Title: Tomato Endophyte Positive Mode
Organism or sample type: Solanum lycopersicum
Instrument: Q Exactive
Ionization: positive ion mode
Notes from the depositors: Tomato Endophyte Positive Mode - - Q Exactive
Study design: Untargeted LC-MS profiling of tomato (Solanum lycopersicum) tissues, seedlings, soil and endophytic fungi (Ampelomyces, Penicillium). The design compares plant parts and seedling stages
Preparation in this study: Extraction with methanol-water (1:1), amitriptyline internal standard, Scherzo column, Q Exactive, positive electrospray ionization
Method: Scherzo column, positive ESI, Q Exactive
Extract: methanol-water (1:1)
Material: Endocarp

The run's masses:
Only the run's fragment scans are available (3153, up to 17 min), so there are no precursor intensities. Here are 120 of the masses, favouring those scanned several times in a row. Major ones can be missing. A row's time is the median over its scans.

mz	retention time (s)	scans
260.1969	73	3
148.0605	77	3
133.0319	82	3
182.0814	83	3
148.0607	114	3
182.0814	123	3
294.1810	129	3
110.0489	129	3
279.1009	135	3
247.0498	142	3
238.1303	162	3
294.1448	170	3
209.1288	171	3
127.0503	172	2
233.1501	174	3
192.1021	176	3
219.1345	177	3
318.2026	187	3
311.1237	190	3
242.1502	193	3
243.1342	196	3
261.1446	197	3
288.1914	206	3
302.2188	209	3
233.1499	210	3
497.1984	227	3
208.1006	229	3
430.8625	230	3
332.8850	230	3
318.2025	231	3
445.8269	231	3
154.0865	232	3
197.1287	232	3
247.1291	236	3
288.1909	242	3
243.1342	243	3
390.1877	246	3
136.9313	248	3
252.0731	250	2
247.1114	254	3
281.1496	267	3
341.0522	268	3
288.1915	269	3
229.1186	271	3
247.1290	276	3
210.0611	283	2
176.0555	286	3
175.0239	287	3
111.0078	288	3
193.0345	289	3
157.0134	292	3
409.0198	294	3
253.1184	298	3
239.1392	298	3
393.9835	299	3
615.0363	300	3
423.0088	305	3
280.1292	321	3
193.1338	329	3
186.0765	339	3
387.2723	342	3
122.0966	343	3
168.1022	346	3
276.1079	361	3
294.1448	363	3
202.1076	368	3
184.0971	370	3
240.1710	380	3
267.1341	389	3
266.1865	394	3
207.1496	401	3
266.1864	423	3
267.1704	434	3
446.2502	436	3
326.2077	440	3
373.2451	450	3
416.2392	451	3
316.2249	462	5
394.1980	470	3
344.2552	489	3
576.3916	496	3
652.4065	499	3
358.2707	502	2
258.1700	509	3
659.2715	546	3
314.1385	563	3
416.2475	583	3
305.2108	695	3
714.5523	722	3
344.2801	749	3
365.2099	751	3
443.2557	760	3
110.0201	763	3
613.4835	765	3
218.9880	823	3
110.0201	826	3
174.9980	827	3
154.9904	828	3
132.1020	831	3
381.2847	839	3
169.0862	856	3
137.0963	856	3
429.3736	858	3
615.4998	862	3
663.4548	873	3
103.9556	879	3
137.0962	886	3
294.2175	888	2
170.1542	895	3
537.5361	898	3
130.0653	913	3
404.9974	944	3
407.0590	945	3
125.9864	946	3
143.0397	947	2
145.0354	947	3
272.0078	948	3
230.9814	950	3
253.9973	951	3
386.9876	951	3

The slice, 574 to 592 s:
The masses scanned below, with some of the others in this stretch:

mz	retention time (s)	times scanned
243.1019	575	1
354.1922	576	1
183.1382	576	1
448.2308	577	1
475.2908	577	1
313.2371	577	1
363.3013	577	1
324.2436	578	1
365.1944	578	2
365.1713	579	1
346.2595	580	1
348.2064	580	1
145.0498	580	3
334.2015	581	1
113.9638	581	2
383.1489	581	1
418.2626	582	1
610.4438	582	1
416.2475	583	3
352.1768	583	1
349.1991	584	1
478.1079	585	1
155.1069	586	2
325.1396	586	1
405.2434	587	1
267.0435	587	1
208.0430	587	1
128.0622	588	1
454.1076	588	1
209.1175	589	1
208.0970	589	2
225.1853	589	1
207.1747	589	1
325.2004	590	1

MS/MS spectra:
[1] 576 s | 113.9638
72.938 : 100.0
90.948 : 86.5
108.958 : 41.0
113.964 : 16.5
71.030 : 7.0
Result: Probably not a sample metabolite as such: iron adduct ion, FeC2H4NO+.

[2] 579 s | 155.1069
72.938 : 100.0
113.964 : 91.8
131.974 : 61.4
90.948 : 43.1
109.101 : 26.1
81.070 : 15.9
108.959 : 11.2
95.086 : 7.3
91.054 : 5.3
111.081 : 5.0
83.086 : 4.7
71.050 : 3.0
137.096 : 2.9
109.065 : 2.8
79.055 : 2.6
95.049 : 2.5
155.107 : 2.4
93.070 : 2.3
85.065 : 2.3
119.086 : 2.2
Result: Likely formula C9H14O2 ([M+H]+, ion C9H15O2+). Much of the strong signal is not assigned to this ion.

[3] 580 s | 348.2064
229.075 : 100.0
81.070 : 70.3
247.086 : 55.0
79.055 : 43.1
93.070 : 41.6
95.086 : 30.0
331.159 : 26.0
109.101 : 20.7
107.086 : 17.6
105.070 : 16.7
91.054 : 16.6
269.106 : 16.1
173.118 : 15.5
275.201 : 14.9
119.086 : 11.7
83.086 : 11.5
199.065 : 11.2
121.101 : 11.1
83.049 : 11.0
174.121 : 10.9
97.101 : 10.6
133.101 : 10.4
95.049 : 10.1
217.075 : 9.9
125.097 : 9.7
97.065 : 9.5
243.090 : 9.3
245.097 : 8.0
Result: By mass alone: 173.118 C9H17O3+, 133.101 C10H13+, 125.097 C8H13O+, 121.101 C9H13+, 119.086 C9H11+, 109.101 C8H13+, 107.086 C8H11+, 105.070 C8H9+, 97.101 C7H13+, 97.065 C6H9O+, 95.086 C7H11+, 95.049 C6H7O+, 93.070 C7H9+, 91.054 C7H7+, 83.086 C6H11+, 83.049 C5H7O+, 81.070 C6H9+, 79.055 C6H7+. Possible markers: 91.054 (benzyl or tropylium).

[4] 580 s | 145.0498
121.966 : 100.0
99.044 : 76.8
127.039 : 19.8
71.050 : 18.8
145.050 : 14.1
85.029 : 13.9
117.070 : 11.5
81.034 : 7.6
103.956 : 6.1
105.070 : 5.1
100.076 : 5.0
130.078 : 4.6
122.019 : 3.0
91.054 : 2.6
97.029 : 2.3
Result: Ion formula C6H9O4+; adduct and structure open.
Annotated peaks:
- 71.050 C4H7O+ loss of C2H2O3
- 81.034 C5H5O+ loss of CH2O2 + H2O
- 85.029 C4H5O2+ loss of C2H4O2
- 99.044 C5H7O2+ loss of CH2O2
- 127.039 C6H7O3+ loss of H2O
- 145.050 C6H9O4+ (precursor)

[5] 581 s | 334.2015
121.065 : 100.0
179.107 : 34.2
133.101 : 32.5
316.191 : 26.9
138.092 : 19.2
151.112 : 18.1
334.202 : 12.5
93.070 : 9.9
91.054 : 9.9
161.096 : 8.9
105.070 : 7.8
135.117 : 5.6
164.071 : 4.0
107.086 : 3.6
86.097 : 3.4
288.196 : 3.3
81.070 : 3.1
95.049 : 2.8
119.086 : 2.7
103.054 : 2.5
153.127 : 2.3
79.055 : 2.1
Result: Likely formula C19H27NO4 ([M+H]+, ion C19H28NO4+).
Annotated peaks:
- 91.054 C7H7+
- 93.070 C7H9+
- 105.070 C8H9+
- 121.065 C8H9O+
- 133.101 C10H13+
- 135.117 C10H15+
- 138.092 C8H12NO+
- 151.112 C10H15O+
- 161.096 C11H13O+
- 179.107 C11H15O2+
- 316.191 C19H26NO3+ loss of H2O
- 334.202 C19H28NO4+ (precursor)

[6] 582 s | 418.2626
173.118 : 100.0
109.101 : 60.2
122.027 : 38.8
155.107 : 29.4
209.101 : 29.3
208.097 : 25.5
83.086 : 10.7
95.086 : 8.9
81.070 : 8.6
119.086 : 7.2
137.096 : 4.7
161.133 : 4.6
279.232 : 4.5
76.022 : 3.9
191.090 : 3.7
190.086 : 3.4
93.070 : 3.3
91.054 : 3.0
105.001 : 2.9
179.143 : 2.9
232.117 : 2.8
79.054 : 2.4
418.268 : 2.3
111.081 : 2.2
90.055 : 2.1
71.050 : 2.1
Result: Likely formula C21H39NO5S ([M+H]+, ion C21H40NO5S+).
Annotated peaks:
- 81.070 C6H9+
- 83.086 C6H11+
- 95.086 C7H11+
- 109.101 C8H13+
- 119.086 C9H11+
- 122.027 C3H8NO2S+
- 137.096 C9H13O+
- 155.107 C9H15O2+
- 161.133 C12H17+
- 173.118 C9H17O3+
- 208.097 C11H14NO3+
- 209.101 C12H17OS+
- 279.232 C18H31O2+
- 418.268 C21H40NO5S+ (precursor)

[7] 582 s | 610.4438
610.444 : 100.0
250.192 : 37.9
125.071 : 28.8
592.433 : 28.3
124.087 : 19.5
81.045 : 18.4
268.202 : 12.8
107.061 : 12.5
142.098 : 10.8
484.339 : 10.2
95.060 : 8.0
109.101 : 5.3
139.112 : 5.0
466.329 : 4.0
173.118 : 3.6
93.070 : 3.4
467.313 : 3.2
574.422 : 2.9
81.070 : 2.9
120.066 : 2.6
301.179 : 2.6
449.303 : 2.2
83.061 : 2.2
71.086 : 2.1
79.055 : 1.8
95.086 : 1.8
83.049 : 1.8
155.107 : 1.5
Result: Ion formula probably C33H60N3O7+.
Annotated peaks:
- 71.086 C5H11+
- 79.055 C6H7+
- 81.045 C4H5N2+
- 81.070 C6H9+
- 83.061 C4H7N2+
- 93.070 C7H9+
- 95.060 C5H7N2+
- 95.086 C7H11+
- 107.061 C6H7N2+
- 109.101 C8H13+
- 120.066 C4H10NO3+
- 124.087 C6H10N3+
- 125.071 C6H9N2O+
- 139.112 C9H15O+
- 142.098 C6H12N3O+
- 155.107 C9H15O2+
- 173.118 C9H17O3+
- 250.192 C14H24N3O+
- 268.202 C14H26N3O2+
- 449.303 C25H41N2O5+
- 466.329 C25H44N3O5+
- 467.313 C25H43N2O6+
- 484.339 C25H46N3O6+
- 574.422 C33H56N3O5+ loss of 2 H2O
- 592.433 C33H58N3O6+ loss of H2O
- 610.444 C33H60N3O7+ (precursor)

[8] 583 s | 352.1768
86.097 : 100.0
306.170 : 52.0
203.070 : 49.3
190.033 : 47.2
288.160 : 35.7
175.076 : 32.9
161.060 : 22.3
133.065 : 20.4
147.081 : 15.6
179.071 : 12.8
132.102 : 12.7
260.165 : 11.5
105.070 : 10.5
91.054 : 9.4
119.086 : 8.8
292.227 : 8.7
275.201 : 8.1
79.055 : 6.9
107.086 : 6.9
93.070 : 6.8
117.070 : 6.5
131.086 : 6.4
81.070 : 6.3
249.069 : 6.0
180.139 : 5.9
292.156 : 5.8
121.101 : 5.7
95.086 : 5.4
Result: Likely formula C18H25NO6 ([M+H]+, ion C18H26NO6+). Class: Carboxylic acids and derivatives.
Annotated peaks:
- 79.055 C6H7+
- 81.070 C6H9+
- 86.097 C5H12N+
- 91.054 C7H7+
- 93.070 C7H9+
- 95.086 C7H11+
- 105.070 C8H9+
- 107.086 C8H11+
- 117.070 C9H9+
- 119.086 C9H11+
- 121.101 C9H13+
- 131.086 C10H11+
- 132.102 C6H14NO2+
- 133.065 C9H9O+
- 147.081 C10H11O+
- 161.060 C10H9O2+
- 175.076 C11H11O2+
- 179.071 C10H11O3+
- 180.139 C11H18NO+
- 203.070 C12H11O3+
- 260.165 C16H22NO2+ loss of C2H4O4
- 288.160 C17H22NO3+ loss of CH2O2 + H2O
- 292.156 C16H22NO4+ loss of C2H4O2
- 306.170 C17H24NO4+ loss of CH2O2

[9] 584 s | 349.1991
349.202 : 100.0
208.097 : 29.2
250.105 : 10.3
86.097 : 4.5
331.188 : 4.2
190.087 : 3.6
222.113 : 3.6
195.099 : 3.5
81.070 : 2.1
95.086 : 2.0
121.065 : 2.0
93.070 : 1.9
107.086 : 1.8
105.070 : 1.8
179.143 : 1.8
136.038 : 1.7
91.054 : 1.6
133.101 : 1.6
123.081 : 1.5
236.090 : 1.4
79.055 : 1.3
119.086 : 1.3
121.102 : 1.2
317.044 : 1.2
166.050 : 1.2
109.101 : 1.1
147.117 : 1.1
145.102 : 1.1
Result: By mass alone: 133.101 C10H13+, 123.081 C8H11O+, 121.065 C8H9O+, 107.086 C8H11+, 105.070 C8H9+, 95.086 C7H11+, 93.070 C7H9+, 91.054 C7H7+, 86.097 C5H12N+, 81.070 C6H9+. Possible markers: 86.097 (leucine or isoleucine immonium).

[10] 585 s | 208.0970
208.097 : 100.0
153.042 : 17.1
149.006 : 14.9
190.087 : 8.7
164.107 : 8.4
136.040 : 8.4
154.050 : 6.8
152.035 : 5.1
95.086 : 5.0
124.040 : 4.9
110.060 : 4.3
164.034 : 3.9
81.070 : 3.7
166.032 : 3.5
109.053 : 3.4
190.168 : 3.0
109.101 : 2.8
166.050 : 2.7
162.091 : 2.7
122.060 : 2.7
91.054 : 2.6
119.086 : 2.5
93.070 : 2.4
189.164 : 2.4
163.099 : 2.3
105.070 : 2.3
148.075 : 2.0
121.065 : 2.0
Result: Likely formula C11H13NO3 ([M+H]+, ion C11H14NO3+).
Annotated peaks:
- 81.070 C6H9+
- 91.054 C7H7+
- 93.070 C7H9+
- 95.086 C7H11+
- 105.070 C8H9+
- 109.053 C6H7NO+•
- 109.101 C8H13+ loss of C3HNO3
- 110.060 C6H8NO+ loss of C5H6O2
- 119.086 C9H11+ loss of C2H3NO3
- 121.065 C8H9O+ loss of C3H5NO2
- 122.060 C7H8NO+ loss of C4H6O2
- 124.040 C6H6NO2+ loss of C5H8O
- 136.040 C7H6NO2+ loss of C4H8O
- 148.075 C9H10NO+ loss of C2H4O2
- 152.035 C7H6NO3+ loss of C4H8
- 153.042 C7H7NO3+•
- 154.050 C7H8NO3+ loss of C4H6
- 162.091 C10H12NO+ loss of CH2O2
- 163.099 C10H13NO+•
- 164.034 C8H6NO3+ loss of C3H8
- 164.107 C10H14NO+ loss of CO2
- 166.050 C8H8NO3+ loss of C3H6
- 190.087 C11H12NO2+ loss of H2O
- 208.097 C11H14NO3+ (precursor)

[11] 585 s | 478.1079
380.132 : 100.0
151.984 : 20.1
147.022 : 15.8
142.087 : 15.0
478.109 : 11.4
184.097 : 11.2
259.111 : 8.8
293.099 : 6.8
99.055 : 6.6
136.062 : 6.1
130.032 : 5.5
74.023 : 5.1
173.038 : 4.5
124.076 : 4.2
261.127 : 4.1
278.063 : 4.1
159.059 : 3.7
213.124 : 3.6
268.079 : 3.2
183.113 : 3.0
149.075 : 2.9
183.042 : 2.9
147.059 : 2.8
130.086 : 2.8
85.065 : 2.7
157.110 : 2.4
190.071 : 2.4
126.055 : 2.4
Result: Losses from the precursor: H3PO4 to 380.132. By mass alone: 142.087 C7H12NO2+, 136.062 C5H6N5+, 99.055 C4H7N2O+, 74.023 C2H4NO2+.

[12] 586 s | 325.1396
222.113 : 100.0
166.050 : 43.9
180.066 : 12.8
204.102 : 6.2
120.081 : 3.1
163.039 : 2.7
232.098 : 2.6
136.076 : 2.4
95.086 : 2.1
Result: Likely formula C15H20N2O6 ([M+H]+, ion C15H21N2O6+). Class: Carboxylic acids and derivatives.
Annotated peaks:
- 166.050 C8H8NO3+
- 180.066 C9H10NO3+
- 204.102 C12H14NO2+
- 222.113 C12H16NO3+

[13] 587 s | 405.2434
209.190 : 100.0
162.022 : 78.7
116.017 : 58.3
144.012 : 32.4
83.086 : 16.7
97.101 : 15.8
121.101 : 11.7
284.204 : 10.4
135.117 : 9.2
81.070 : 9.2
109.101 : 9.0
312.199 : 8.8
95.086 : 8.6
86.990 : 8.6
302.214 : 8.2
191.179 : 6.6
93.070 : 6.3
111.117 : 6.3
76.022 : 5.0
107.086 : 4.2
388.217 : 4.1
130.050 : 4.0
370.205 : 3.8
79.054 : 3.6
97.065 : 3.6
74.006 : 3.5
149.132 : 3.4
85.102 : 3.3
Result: Ion formula probably C19H37N2O5S+.
Annotated peaks:
- 76.022 C2H6NS+
- 81.070 C6H9+
- 83.086 C6H11+
- 86.990 C3H3OS+
- 93.070 C7H9+
- 95.086 C7H11+
- 97.101 C7H13+
- 107.086 C8H11+
- 109.101 C8H13+
- 111.117 C8H15+
- 116.017 C4H6NOS+
- 121.101 C9H13+
- 135.117 C10H15+
- 144.012 C5H6NO2S+
- 162.022 C5H8NO3S+
- 191.179 C14H23+
- 209.190 C14H25O+
- 284.204 C16H30NOS+
- 302.214 C16H32NO2S+
- 312.199 C17H30NO2S+ loss of C2H7NO3
- 388.217 C19H34NO5S+ loss of NH3
Candidates for C19H36N2O5S [M+H]+, with the chance of each:
- 16% CCCCCCCCCCCC(O)CC(=O)NC(CS)C(=O)NCC(=O)O (in silico)
- 84% other

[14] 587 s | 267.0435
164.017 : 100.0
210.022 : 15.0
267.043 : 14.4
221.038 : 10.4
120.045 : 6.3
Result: Likely formula C11H10N2O4S ([M+H]+, ion C11H11N2O4S+).
Annotated peaks:
- 120.045 C7H6NO+
- 164.017 C8H6NOS+
- 210.022 C9H8NO3S+ loss of C2H3NO
- 221.038 C10H9N2O2S+ loss of CH2O2
- 267.043 C11H11N2O4S+ (precursor)

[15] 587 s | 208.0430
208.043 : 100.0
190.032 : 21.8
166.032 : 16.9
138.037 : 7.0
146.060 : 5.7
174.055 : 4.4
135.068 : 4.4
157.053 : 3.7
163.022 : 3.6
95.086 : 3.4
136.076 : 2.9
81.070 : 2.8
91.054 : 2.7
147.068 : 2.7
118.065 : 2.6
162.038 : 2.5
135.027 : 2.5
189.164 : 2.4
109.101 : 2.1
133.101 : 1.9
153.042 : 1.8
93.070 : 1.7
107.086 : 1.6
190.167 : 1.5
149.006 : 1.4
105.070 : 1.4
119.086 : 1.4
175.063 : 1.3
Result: Ion formula probably C10H10NO2S+.
Annotated peaks:
- 91.054 C7H7+
- 93.070 C7H9+
- 105.070 C8H9+
- 118.065 C8H8N+ loss of C2H2O2S
- 135.027 C8H7S+ loss of C2H3NO2
- 135.068 C8H9NO+•
- 136.076 C8H10NO+ loss of C2OS
- 138.037 C7H8NS+ loss of C3H2O2
- 146.060 C9H8NO+ loss of CH2OS
- 147.068 C9H9NO+•
- 149.006 C8H5OS+ loss of C2H5NO
- 157.053 C10H7NO+•
- 162.038 C9H8NS+ loss of CH2O2
- 163.022 C9H7OS+ loss of CH3NO
- 166.032 C8H8NOS+ loss of C2H2O
- 174.055 C10H8NO2+ loss of H2S
- 190.032 C10H8NOS+ loss of H2O
- 208.043 C10H10NO2S+ (precursor)

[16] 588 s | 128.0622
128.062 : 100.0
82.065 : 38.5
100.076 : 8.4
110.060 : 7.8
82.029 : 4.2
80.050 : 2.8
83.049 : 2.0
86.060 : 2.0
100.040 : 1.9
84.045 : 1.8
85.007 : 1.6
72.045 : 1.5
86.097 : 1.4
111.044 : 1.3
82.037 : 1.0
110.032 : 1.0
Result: No confident match or formula.

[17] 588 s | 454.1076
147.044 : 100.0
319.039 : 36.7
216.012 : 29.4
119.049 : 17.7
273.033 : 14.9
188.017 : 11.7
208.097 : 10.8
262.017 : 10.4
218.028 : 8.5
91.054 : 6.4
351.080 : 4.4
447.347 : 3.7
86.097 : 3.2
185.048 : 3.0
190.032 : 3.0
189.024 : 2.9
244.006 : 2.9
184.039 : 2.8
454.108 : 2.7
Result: Ion formula probably C22H20N3O6S+.
Annotated peaks:
- 91.054 C7H7+
- 119.049 C8H7O+
- 147.044 C9H7O2+
- 188.017 C10H6NOS+
- 208.097 C11H14NO3+
- 216.012 C11H6NO2S+
- 218.028 C11H8NO2S+
- 262.017 C12H8NO4S+
- 319.039 C14H11N2O5S+
- 351.080 C19H15N2O3S+
- 454.108 C22H20N3O6S+ (precursor)

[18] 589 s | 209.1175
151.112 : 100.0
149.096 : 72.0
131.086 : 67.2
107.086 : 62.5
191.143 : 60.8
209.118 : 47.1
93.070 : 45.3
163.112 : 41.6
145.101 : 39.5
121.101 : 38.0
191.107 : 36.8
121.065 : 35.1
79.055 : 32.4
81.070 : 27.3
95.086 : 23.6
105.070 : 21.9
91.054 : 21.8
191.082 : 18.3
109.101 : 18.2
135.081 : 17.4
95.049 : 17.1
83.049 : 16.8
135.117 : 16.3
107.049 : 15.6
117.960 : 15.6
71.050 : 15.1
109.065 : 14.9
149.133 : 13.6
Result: Tentatively 12-hydroxyjasmonic acid, O=C(O)CC1CCC(=O)C1CC=CCCO or a related isomer (C12H18O4, [M+H-H2O]+).
Annotated peaks:
- 71.050 C4H7O+
- 79.055 C6H7+
- 81.070 C6H9+
- 83.049 C5H7O+
- 91.054 C7H7+
- 93.070 C7H9+
- 95.049 C6H7O+
- 95.086 C7H11+
- 105.070 C8H9+
- 107.049 C7H7O+
- 107.086 C8H11+
- 109.065 C7H9O+
- 109.101 C8H13+
- 121.065 C8H9O+ loss of C4H8O2
- 121.101 C9H13+ loss of C3H4O3
- 131.086 C10H11+ loss of C2H6O3
- 135.081 C9H11O+ loss of C3H6O2
- 135.117 C10H15+ loss of C2H2O3
- 145.101 C11H13+ loss of CH2O2 + H2O
- 149.096 C10H13O+ loss of C2H4O2
- 151.112 C10H15O+ loss of C2H2O2
- 163.112 C11H15O+ loss of CH2O2
- 191.107 C12H15O2+ loss of H2O
- 209.118 C12H17O3+ (precursor)
Candidates for C12H18O4 [M+H-H2O]+, with the chance of each:
- 22% 12-hydroxyjasmonic acid, O=C(O)CC1CCC(=O)C1CC=CCCO
- 6% 4'-hydroxyjasmonic acid, CC(O)C=CCC1C(=O)CCC1CC(=O)O
- 72% other

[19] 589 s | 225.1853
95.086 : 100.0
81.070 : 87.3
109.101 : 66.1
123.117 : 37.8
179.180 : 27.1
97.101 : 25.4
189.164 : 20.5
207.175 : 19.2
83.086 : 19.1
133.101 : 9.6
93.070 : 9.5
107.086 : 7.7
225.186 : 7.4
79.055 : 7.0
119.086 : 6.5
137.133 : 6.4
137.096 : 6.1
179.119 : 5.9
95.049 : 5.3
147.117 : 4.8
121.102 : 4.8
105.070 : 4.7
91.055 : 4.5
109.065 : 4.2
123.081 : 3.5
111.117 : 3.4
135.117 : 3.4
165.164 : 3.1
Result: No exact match. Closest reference: FA 20:2 ([M+H]+ 309.2788), shifted by -84.0939 (-C6H12). So [M+H]+ of C14H24O2. Likely change: C6H12 fewer (shorter chain). The formula is firmer than the structure.
Annotated peaks:
- 79.055 C6H7+
- 81.070 C6H9+
- 83.086 C6H11+
- 91.055 C7H7+
- 93.070 C7H9+
- 95.086 C7H11+
- 97.101 C7H13+
- 105.070 C8H9+
- 107.086 C8H11+
- 109.065 C7H9O+
- 109.101 C8H13+
- 111.117 C8H15+
- 119.086 C9H11+
- 121.102 C9H13+
- 123.081 C8H11O+
- 123.117 C9H15+
- 135.117 C10H15+ loss of C4H10O2
- 137.096 C9H13O+ loss of C5H12O
- 137.133 C10H17+ loss of C4H8O2
- 147.117 C11H15+
- 189.164 C14H21+ loss of 2 H2O
- 207.175 C14H23O+ loss of H2O
- 225.186 C14H25O2+ (precursor)

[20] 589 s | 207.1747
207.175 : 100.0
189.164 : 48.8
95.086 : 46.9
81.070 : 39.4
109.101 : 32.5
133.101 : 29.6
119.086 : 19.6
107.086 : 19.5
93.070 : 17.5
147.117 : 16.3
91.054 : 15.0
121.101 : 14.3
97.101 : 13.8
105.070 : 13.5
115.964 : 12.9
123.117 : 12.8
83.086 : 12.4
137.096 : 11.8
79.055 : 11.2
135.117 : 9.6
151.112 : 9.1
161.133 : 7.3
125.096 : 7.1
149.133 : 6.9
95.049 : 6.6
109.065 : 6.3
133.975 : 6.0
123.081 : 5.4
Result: Elutes with scan 19, and the two masses fit one molecule, C14H24O2, as [M+H]+ there and [M+H-H2O]+ here. So this ion is probably C14H23O+.
Annotated peaks:
- 79.055 C6H7+
- 81.070 C6H9+
- 83.086 C6H11+
- 91.054 C7H7+
- 93.070 C7H9+
- 95.049 C6H7O+
- 95.086 C7H11+
- 97.101 C7H13+
- 105.070 C8H9+
- 107.086 C8H11+
- 109.065 C7H9O+ loss of C7H14
- 109.101 C8H13+ loss of C6H10O
- 119.086 C9H11+ loss of C5H12O
- 121.101 C9H13+ loss of C5H10O
- 123.081 C8H11O+ loss of C6H12
- 123.117 C9H15+ loss of C5H8O
- 125.096 C8H13O+ loss of C6H10
- 133.101 C10H13+ loss of C4H10O
- 135.117 C10H15+ loss of C4H8O
- 137.096 C9H13O+ loss of C5H10
- 147.117 C11H15+ loss of C3H8O
- 149.133 C11H17+ loss of C3H6O
- 151.112 C10H15O+ loss of C4H8
- 161.133 C12H17+ loss of C2H6O
- 189.164 C14H21+ loss of H2O
- 207.175 C14H23O+ (precursor)

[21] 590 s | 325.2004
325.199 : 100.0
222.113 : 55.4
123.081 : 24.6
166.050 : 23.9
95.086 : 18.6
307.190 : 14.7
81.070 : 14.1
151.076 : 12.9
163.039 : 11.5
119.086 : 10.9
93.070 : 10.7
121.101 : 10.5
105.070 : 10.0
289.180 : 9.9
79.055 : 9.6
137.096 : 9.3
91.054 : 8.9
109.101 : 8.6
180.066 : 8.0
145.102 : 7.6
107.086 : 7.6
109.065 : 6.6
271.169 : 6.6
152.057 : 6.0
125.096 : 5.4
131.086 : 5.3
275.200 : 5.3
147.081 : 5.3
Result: Losses from the precursor: H2O to 307.190, 2 H2O to 289.180, 3 H2O to 271.169. By mass alone: 145.102 C11H13+, 137.096 C9H13O+, 131.086 C10H11+, 125.096 C8H13O+, 123.081 C8H11O+, 121.101 C9H13+, 119.086 C9H11+, 109.101 C8H13+, 109.065 C7H9O+, 107.086 C8H11+, 105.070 C8H9+, 95.086 C7H11+, 93.070 C7H9+, 91.054 C7H7+, 81.070 C6H9+, 79.055 C6H7+. Possible markers: 91.054 (benzyl or tropylium).

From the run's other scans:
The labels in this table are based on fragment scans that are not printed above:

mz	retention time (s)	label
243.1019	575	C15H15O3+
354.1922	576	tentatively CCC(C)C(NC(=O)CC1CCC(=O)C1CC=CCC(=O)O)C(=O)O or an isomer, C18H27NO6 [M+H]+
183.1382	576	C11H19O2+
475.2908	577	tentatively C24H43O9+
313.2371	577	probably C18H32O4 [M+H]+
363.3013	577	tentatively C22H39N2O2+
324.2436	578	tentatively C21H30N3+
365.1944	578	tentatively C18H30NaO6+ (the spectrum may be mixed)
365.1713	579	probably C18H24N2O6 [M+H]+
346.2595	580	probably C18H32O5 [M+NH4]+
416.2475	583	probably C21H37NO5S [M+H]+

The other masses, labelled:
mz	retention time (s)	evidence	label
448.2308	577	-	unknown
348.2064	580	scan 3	unknown
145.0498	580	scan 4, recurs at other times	C6H9O4+ (perhaps background, or a peak's tail)
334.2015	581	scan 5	probably C19H27NO4 [M+H]+
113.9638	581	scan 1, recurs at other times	probably an iron adduct ion (perhaps background, or a peak's tail)
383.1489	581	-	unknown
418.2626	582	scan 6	probably C21H39NO5S [M+H]+
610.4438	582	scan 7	tentatively C33H60N3O7+
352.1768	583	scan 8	probably C18H25NO6 [M+H]+
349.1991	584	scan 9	unknown
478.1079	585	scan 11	unknown
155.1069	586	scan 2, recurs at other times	probably C9H14O2 [M+H]+ (the spectrum may be mixed) (perhaps background, or a peak's tail)
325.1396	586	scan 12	probably C15H20N2O6 [M+H]+
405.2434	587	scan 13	tentatively C19H37N2O5S+
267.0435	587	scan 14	probably C11H10N2O4S [M+H]+
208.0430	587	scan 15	tentatively C10H10NO2S+
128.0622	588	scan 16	unknown
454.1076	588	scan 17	tentatively C22H20N3O6S+
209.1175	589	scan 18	tentatively 12-hydroxyjasmonic acid or an isomer, C12H18O4 [M+H-H2O]+
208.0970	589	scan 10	probably C11H13NO3 [M+H]+
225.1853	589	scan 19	probably C14H24O2 [M+H]+
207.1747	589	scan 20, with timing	probably [M+H-H2O]+ of the molecule that gives 225.1853 (C14H24O2)
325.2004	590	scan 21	unknown

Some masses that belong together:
- At 589 s, 2 masses probably come from one molecule, C14H24O2: 225.1853 [M+H]+ and 207.1747 [M+H-H2O]+.